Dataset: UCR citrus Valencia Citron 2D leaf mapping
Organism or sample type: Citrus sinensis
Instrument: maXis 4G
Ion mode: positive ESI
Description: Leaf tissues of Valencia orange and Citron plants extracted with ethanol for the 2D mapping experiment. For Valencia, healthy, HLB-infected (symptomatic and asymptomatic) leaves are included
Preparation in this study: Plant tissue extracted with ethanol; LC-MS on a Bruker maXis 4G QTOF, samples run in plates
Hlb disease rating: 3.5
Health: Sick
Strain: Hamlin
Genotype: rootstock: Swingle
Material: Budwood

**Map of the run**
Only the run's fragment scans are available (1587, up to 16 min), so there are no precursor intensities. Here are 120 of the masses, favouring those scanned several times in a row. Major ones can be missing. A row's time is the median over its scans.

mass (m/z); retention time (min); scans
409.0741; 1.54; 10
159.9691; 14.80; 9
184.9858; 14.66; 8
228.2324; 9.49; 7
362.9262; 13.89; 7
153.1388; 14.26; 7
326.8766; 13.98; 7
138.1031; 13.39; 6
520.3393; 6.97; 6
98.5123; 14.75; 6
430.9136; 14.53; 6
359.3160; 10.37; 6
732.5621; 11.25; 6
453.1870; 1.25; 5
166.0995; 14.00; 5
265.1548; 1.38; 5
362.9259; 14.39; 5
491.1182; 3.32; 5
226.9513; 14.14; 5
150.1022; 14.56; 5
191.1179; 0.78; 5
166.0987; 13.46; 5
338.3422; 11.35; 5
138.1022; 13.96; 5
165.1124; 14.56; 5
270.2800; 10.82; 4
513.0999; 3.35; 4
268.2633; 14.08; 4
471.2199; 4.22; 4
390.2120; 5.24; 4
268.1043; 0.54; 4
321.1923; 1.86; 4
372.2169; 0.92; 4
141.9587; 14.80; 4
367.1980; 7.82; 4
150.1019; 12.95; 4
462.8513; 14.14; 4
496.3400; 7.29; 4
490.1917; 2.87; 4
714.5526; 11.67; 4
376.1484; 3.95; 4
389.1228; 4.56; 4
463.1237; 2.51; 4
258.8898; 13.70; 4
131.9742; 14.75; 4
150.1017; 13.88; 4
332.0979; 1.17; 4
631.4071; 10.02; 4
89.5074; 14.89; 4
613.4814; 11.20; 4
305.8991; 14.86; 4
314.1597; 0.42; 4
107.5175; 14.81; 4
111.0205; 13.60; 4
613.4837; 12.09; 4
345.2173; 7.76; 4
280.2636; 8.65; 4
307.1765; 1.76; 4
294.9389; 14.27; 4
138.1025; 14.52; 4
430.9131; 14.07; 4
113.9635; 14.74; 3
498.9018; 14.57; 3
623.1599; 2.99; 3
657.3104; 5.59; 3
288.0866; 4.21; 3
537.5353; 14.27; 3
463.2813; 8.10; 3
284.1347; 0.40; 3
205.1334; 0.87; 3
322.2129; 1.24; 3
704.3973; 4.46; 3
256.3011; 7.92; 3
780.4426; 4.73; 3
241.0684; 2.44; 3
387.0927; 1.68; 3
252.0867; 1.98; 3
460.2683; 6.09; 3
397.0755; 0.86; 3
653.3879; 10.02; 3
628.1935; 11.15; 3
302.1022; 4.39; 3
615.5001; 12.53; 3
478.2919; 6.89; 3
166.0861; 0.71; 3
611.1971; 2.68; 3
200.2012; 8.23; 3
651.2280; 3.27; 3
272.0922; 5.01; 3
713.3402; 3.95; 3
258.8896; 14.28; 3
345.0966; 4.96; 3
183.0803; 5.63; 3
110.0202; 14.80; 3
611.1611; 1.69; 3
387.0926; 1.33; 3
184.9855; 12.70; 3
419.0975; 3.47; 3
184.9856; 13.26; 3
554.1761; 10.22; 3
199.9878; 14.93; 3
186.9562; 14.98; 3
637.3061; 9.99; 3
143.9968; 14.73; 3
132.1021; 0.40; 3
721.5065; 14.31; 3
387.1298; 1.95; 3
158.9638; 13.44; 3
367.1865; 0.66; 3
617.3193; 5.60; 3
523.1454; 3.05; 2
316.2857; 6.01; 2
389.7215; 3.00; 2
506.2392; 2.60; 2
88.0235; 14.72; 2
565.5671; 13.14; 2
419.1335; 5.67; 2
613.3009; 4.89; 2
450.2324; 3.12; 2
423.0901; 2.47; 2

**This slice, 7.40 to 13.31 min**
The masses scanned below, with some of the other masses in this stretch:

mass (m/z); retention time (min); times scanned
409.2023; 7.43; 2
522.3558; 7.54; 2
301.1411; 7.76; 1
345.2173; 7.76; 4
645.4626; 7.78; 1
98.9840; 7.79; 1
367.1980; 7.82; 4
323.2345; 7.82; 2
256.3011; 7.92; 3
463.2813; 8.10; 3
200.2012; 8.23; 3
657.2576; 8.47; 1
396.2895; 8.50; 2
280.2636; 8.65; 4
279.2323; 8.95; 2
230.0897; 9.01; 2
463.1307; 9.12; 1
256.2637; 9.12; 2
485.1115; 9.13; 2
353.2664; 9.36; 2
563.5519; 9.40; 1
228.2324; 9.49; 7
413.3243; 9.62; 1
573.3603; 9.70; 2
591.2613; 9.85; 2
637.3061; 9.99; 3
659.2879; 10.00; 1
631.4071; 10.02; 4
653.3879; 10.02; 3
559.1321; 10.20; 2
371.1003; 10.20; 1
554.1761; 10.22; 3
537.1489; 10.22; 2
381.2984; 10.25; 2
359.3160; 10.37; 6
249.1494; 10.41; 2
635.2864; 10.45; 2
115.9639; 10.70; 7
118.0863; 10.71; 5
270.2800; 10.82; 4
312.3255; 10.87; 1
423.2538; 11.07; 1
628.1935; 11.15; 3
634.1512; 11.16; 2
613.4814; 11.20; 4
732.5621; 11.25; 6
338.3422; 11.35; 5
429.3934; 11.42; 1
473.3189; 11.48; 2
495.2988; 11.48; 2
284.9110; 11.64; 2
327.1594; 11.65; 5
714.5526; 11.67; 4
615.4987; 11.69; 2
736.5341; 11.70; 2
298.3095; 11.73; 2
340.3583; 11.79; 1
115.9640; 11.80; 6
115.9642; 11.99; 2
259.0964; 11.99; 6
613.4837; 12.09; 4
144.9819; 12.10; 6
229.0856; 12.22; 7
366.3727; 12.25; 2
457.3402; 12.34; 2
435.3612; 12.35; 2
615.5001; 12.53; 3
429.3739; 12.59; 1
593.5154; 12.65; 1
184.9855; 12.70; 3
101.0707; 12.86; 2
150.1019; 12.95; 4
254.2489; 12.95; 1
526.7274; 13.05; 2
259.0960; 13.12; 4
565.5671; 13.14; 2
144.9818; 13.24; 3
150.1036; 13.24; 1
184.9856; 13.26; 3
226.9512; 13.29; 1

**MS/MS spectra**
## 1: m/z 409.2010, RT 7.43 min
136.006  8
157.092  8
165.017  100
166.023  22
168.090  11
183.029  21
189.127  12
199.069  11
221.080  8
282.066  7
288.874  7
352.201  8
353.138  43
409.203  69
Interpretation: Ion C25H29O5+, likely [M+H]+ of C25H28O5; structure open. (p = 0.93). Likely class: Flavonoids.
Candidates for C25H28O5 [M+H]+, with the chance of each: 8% Euchrestaflavanone A, CC(C)=CCc1cc(C2CC(=O)c3c(O)cc(O)c(CC=C(C)C)c3O2)ccc1O | 4% Sophoraflavanone a, CC(C)=CCCC(C)=CCc1c(O)cc(O)c2c1OC(c1ccc(O)cc1)CC2=O | 88% none of these
Peak formulas, by exact mass: 409.203 C25H29O5+ (precursor) | 353.138 C21H21O5+ | 221.080 C12H13O4+ | 189.127 C13H17O+ | 183.029 C8H7O5+ | 165.017 C8H5O4+

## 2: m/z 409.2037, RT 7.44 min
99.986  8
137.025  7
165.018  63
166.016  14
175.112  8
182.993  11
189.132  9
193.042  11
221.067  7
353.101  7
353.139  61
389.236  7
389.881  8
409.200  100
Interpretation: Best ion formula, uncertain: C25H29O5+. (p = 0.60).
Peak formulas, by exact mass: 409.200 C25H29O5+ (precursor) | 353.139 C21H21O5+ | 175.112 C12H15O+ | 165.018 C8H5O4+

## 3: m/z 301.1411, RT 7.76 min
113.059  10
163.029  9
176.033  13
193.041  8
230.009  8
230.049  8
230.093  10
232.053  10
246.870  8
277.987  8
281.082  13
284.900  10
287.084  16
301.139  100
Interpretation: Best ion formula, uncertain: C16H22NaO4+. This scan alone may not settle the call.

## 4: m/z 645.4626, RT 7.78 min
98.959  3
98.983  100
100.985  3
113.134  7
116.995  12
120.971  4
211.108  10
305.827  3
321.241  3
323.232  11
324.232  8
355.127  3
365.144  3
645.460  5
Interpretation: Ion formula C32H71O8P2+; adduct and structure open. (p = 0.90).
Candidates for C16H35O4P [2M+H]+, with the chance of each: 25% Bis(2-ethylhexyl) phosphate, CCCCC(CC)COP(=O)(O)OCC(CC)CCCC | 4% bis(6-methylheptyl) hydrogen phosphate, CC(C)CCCCCOP(=O)(O)OCCCCCC(C)C | 71% none of these
Peak formulas, by exact mass: 645.460 C32H71O8P2+ (precursor) | 323.232 C16H36O4P+ | 211.108 C8H20O4P+ | 113.134 C8H17+ | 98.983 H4O4P+

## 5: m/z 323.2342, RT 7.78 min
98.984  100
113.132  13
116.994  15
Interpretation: Tentatively Bis(2-ethylhexyl) phosphate, CCCCC(CC)COP(=O)(O)OCC(CC)CCCC (C16H35O4P, [M+H]+). (p = 0.62). Likely class: Organic phosphoric acids and derivatives.
Candidates for C16H35O4P [M+H]+, with the chance of each: 62% Bis(2-ethylhexyl) phosphate, CCCCC(CC)COP(=O)(O)OCC(CC)CCCC | 38% none of these
Peak formulas, by exact mass: 113.132 C8H17+ | 98.984 H4O4P+

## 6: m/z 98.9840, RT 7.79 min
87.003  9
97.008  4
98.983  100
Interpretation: Best ion formula, uncertain: H4O4P+. May be an in-source fragment.

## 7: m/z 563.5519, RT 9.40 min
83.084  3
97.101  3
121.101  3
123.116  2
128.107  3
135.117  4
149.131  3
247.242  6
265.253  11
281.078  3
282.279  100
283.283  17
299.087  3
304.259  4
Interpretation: Ion formula C36H71N2O2+; adduct and structure open. (p = 1.00). Likely class: Fatty Acyls.
Peak formulas, by exact mass: 282.279 C18H36NO+ | 265.253 C18H33O+ | 247.242 C18H31+

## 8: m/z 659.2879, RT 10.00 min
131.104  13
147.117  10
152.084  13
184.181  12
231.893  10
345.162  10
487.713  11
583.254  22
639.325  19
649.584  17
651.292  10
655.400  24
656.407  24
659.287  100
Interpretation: Low-mass fragments fit 147.117 C11H15+. No confident formula. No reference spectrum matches.

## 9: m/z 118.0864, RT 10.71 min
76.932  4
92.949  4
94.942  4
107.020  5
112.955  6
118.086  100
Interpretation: Best ion formula, uncertain: C5H12NO2+.

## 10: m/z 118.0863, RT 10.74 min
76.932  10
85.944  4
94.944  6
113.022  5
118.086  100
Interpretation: Ion formula C5H12NO2+; adduct and structure open.

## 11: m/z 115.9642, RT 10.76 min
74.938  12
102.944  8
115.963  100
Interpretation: Likely inorganic or metal-containing ion. This scan alone may not settle the call. (p = 0.78)

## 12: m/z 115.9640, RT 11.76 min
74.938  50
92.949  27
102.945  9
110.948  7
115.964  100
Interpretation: Likely inorganic or metal-containing ion. (p = 0.80)

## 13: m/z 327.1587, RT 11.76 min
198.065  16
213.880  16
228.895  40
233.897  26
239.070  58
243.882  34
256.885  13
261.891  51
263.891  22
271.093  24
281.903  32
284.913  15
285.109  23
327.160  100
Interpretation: Best ion formula, uncertain: C20H23O4+. Some main peaks are unassigned, so the spectrum may be mixed.

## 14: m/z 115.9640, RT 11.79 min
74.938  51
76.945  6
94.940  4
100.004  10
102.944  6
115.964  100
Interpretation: Likely inorganic or metal-containing ion. This scan alone may not settle the call. (p = 0.76)

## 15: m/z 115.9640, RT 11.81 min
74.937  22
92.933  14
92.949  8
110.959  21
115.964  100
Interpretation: Likely inorganic or metal-containing ion. This scan alone may not settle the call. (p = 0.78)

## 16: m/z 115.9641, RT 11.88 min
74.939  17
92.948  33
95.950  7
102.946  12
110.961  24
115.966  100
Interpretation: Likely inorganic or metal-containing ion. (p = 0.80)

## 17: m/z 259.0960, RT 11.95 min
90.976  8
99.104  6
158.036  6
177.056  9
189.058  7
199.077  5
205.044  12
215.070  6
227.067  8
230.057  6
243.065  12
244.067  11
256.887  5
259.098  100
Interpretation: Best ion formula, uncertain: C15H15O4+.

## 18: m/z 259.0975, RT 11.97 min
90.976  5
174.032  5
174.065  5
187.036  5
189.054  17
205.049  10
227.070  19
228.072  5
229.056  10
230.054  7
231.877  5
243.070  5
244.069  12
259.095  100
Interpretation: Best ion formula, uncertain: C15H15O4+.

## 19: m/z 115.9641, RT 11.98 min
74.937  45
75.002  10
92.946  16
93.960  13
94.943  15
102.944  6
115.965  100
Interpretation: Likely inorganic or metal-containing ion. (p = 0.80)

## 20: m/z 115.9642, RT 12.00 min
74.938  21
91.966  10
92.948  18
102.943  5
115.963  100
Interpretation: Likely inorganic or metal-containing ion. This scan alone may not settle the call. (p = 0.77)

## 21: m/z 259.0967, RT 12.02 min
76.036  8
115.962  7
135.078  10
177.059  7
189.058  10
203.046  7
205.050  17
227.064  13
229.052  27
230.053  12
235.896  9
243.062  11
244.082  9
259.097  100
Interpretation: Best ion formula, uncertain: C15H15O4+.

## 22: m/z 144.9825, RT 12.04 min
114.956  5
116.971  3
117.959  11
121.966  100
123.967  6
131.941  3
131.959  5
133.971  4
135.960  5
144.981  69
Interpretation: Likely inorganic or metal-containing ion. (p = 0.80)

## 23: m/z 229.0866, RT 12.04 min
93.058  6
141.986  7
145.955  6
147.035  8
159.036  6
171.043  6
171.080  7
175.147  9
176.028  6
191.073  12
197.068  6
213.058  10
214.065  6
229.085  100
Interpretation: Ion formula C14H13O3+; adduct and structure open. This scan alone may not settle the call.

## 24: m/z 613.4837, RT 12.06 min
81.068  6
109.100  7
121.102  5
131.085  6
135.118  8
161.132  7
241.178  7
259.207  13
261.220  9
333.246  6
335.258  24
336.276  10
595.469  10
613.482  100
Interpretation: Ion C39H65O5+, likely [M+H]+ of C39H64O5; structure open. (p = 0.84).
Peak formulas, by exact mass: 613.482 C39H65O5+ (precursor) | 595.469 C39H63O4+ | 335.258 C21H35O3+ | 261.220 C18H29O+ | 259.207 C18H27O+ | 241.178 C14H25O3+ | 161.132 C12H17+ | 135.118 C10H15+ | 131.085 C10H11+ | 121.102 C9H13+ | 109.100 C8H13+

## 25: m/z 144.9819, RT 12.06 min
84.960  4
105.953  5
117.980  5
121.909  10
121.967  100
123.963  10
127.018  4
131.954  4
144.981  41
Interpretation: Likely inorganic or metal-containing ion. (p = 0.80)

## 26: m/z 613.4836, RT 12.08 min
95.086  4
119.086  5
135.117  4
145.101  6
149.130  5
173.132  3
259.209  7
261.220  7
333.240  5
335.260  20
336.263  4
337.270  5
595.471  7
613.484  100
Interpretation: Ion C39H65O5+, likely [M+H]+ of C39H64O5; structure open. (p = 0.89). Likely class: Glycerolipids.
Peak formulas, by exact mass: 613.484 C39H65O5+ (precursor) | 595.471 C39H63O4+ | 337.270 C21H37O3+ | 335.260 C21H35O3+ | 333.240 C21H33O3+ | 261.220 C18H29O+ | 173.132 C13H17+ | 145.101 C11H13+ | 135.117 C10H15+ | 119.086 C9H11+ | 95.086 C7H11+

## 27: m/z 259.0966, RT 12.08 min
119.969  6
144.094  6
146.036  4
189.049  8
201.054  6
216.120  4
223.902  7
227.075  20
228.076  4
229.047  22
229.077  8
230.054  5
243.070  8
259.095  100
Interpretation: Ion formula C15H15O4+; adduct and structure open.

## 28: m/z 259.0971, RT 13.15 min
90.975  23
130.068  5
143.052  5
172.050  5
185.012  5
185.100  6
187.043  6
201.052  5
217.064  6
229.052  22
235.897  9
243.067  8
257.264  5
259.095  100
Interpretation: Best ion formula, uncertain: C15H15O4+.

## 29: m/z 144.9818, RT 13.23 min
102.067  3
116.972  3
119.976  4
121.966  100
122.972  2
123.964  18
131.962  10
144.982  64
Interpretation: Likely inorganic or metal-containing ion. (p = 0.80)

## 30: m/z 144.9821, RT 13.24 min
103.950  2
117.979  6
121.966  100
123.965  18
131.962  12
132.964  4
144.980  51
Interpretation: Likely inorganic or metal-containing ion. (p = 0.80)

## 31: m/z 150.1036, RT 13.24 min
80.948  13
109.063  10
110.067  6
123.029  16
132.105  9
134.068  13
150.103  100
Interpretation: Ion formula C8H12N3+; adduct and structure open. This scan alone may not settle the call.

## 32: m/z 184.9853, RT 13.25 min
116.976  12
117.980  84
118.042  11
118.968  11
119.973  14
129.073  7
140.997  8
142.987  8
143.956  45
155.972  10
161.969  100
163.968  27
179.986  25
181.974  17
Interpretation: Likely inorganic or metal-containing ion. (p = 0.80)

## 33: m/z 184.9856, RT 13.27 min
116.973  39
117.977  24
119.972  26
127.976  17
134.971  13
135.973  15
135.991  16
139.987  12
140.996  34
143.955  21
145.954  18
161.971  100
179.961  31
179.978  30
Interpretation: Likely inorganic or metal-containing ion. This scan alone may not settle the call. (p = 0.78)

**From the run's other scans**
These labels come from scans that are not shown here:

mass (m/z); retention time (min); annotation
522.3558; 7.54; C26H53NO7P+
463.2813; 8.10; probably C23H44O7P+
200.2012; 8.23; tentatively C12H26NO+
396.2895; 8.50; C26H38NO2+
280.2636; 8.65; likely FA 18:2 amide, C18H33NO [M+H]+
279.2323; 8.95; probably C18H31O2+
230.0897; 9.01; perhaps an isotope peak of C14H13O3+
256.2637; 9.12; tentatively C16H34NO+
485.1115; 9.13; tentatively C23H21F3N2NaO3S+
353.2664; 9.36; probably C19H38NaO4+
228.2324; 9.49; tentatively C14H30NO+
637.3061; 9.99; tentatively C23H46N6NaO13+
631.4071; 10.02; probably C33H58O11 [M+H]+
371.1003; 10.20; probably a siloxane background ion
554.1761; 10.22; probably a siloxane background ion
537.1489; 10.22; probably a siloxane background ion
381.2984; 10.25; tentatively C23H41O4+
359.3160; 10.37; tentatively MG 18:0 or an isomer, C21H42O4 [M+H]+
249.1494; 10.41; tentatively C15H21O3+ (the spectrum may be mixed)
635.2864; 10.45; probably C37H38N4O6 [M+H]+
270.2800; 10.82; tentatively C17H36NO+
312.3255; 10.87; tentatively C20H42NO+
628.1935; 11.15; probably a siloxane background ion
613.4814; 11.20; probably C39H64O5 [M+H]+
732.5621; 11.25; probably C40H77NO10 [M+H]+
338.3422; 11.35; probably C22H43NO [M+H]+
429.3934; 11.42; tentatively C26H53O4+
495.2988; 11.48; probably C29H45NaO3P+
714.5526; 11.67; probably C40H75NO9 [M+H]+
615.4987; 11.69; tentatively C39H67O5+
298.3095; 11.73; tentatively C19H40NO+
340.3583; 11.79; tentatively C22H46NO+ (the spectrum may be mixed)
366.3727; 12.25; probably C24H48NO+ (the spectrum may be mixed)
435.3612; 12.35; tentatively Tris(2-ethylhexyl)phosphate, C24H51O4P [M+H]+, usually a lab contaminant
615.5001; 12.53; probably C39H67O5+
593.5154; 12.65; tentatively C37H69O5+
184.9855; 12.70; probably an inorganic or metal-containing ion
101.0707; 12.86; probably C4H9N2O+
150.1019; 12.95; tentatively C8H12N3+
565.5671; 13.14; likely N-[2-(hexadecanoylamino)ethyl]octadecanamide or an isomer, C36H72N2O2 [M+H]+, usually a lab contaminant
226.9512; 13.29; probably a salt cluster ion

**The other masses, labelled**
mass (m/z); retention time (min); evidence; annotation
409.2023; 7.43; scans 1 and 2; probably C25H28O5 [M+H]+
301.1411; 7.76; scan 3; tentatively C16H22NaO4+
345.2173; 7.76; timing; probably [M+Na]+ of the molecule that gives 323.2345 (tentatively Bis(2-ethylhexyl) phosphate), usually a lab contaminant
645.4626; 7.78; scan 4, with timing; probably [2M+H]+ of the molecule that gives 323.2345 (tentatively Bis(2-ethylhexyl) phosphate), usually a lab contaminant
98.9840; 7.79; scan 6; tentatively H4O4P+
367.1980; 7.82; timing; probably [M+2Na-H]+ of the molecule that gives 323.2345 (tentatively Bis(2-ethylhexyl) phosphate), usually a lab contaminant
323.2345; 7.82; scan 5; tentatively Bis(2-ethylhexyl) phosphate, C16H35O4P [M+H]+, usually a lab contaminant
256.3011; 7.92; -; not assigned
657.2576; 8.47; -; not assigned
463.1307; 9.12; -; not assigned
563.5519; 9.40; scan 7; C36H71N2O2+
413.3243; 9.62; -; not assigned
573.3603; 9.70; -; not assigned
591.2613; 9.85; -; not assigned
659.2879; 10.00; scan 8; not assigned
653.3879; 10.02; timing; probably [M+Na]+ of the molecule that gives 631.4071 (C33H58O11)
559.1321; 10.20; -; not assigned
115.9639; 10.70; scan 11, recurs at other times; probably an inorganic or metal-containing ion (perhaps background, or a peak's tail)
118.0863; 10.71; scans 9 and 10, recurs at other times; tentatively C5H12NO2+ (perhaps background, or a peak's tail)
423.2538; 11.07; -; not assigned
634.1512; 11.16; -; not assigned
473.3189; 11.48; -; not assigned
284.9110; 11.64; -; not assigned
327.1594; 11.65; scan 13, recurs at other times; tentatively C20H23O4+ (the spectrum may be mixed) (perhaps background, or a peak's tail)
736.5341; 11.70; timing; probably [M+Na]+ of the molecule that gives 714.5526 (C40H75NO9)
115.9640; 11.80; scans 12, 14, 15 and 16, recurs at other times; probably an inorganic or metal-containing ion (perhaps background, or a peak's tail)
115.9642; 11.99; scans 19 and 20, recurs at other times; probably an inorganic or metal-containing ion (perhaps background, or a peak's tail)
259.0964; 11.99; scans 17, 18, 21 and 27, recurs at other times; tentatively C15H15O4+ (perhaps background, or a peak's tail)
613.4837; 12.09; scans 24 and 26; probably C39H64O5 [M+H]+
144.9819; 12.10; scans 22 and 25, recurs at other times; probably an inorganic or metal-containing ion (perhaps background, or a peak's tail)
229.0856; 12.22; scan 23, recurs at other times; probably C14H13O3+ (perhaps background, or a peak's tail)
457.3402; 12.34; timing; probably [M+Na]+ of the molecule that gives 435.3612 (tentatively Tris(2-ethylhexyl)phosphate), usually a lab contaminant
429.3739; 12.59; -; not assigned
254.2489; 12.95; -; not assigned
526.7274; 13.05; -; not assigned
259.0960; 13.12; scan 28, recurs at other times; tentatively C15H15O4+ (perhaps background, or a peak's tail)
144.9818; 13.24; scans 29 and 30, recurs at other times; probably an inorganic or metal-containing ion (perhaps background, or a peak's tail)
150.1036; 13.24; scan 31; probably C8H12N3+
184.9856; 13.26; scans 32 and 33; probably an inorganic or metal-containing ion

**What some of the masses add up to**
- At 7.82 min, 4 masses probably come from one molecule, tentatively Bis(2-ethylhexyl) phosphate (C16H35O4P), usually a lab contaminant: 323.2345 [M+H]+, 345.2173 [M+Na]+, 367.1980 [M+2Na-H]+ and 645.4626 [2M+H]+.
- At 10.02 min, 2 masses probably come from one molecule, C33H58O11: 631.4071 [M+H]+ and 653.3879 [M+Na]+.
- At 11.67 min, 2 masses probably come from one molecule, C40H75NO9: 714.5526 [M+H]+ and 736.5341 [M+Na]+.
- At 12.35 min, 2 masses probably come from one molecule, tentatively Tris(2-ethylhexyl)phosphate (C24H51O4P), usually a lab contaminant: 435.3612 [M+H]+ and 457.3402 [M+Na]+.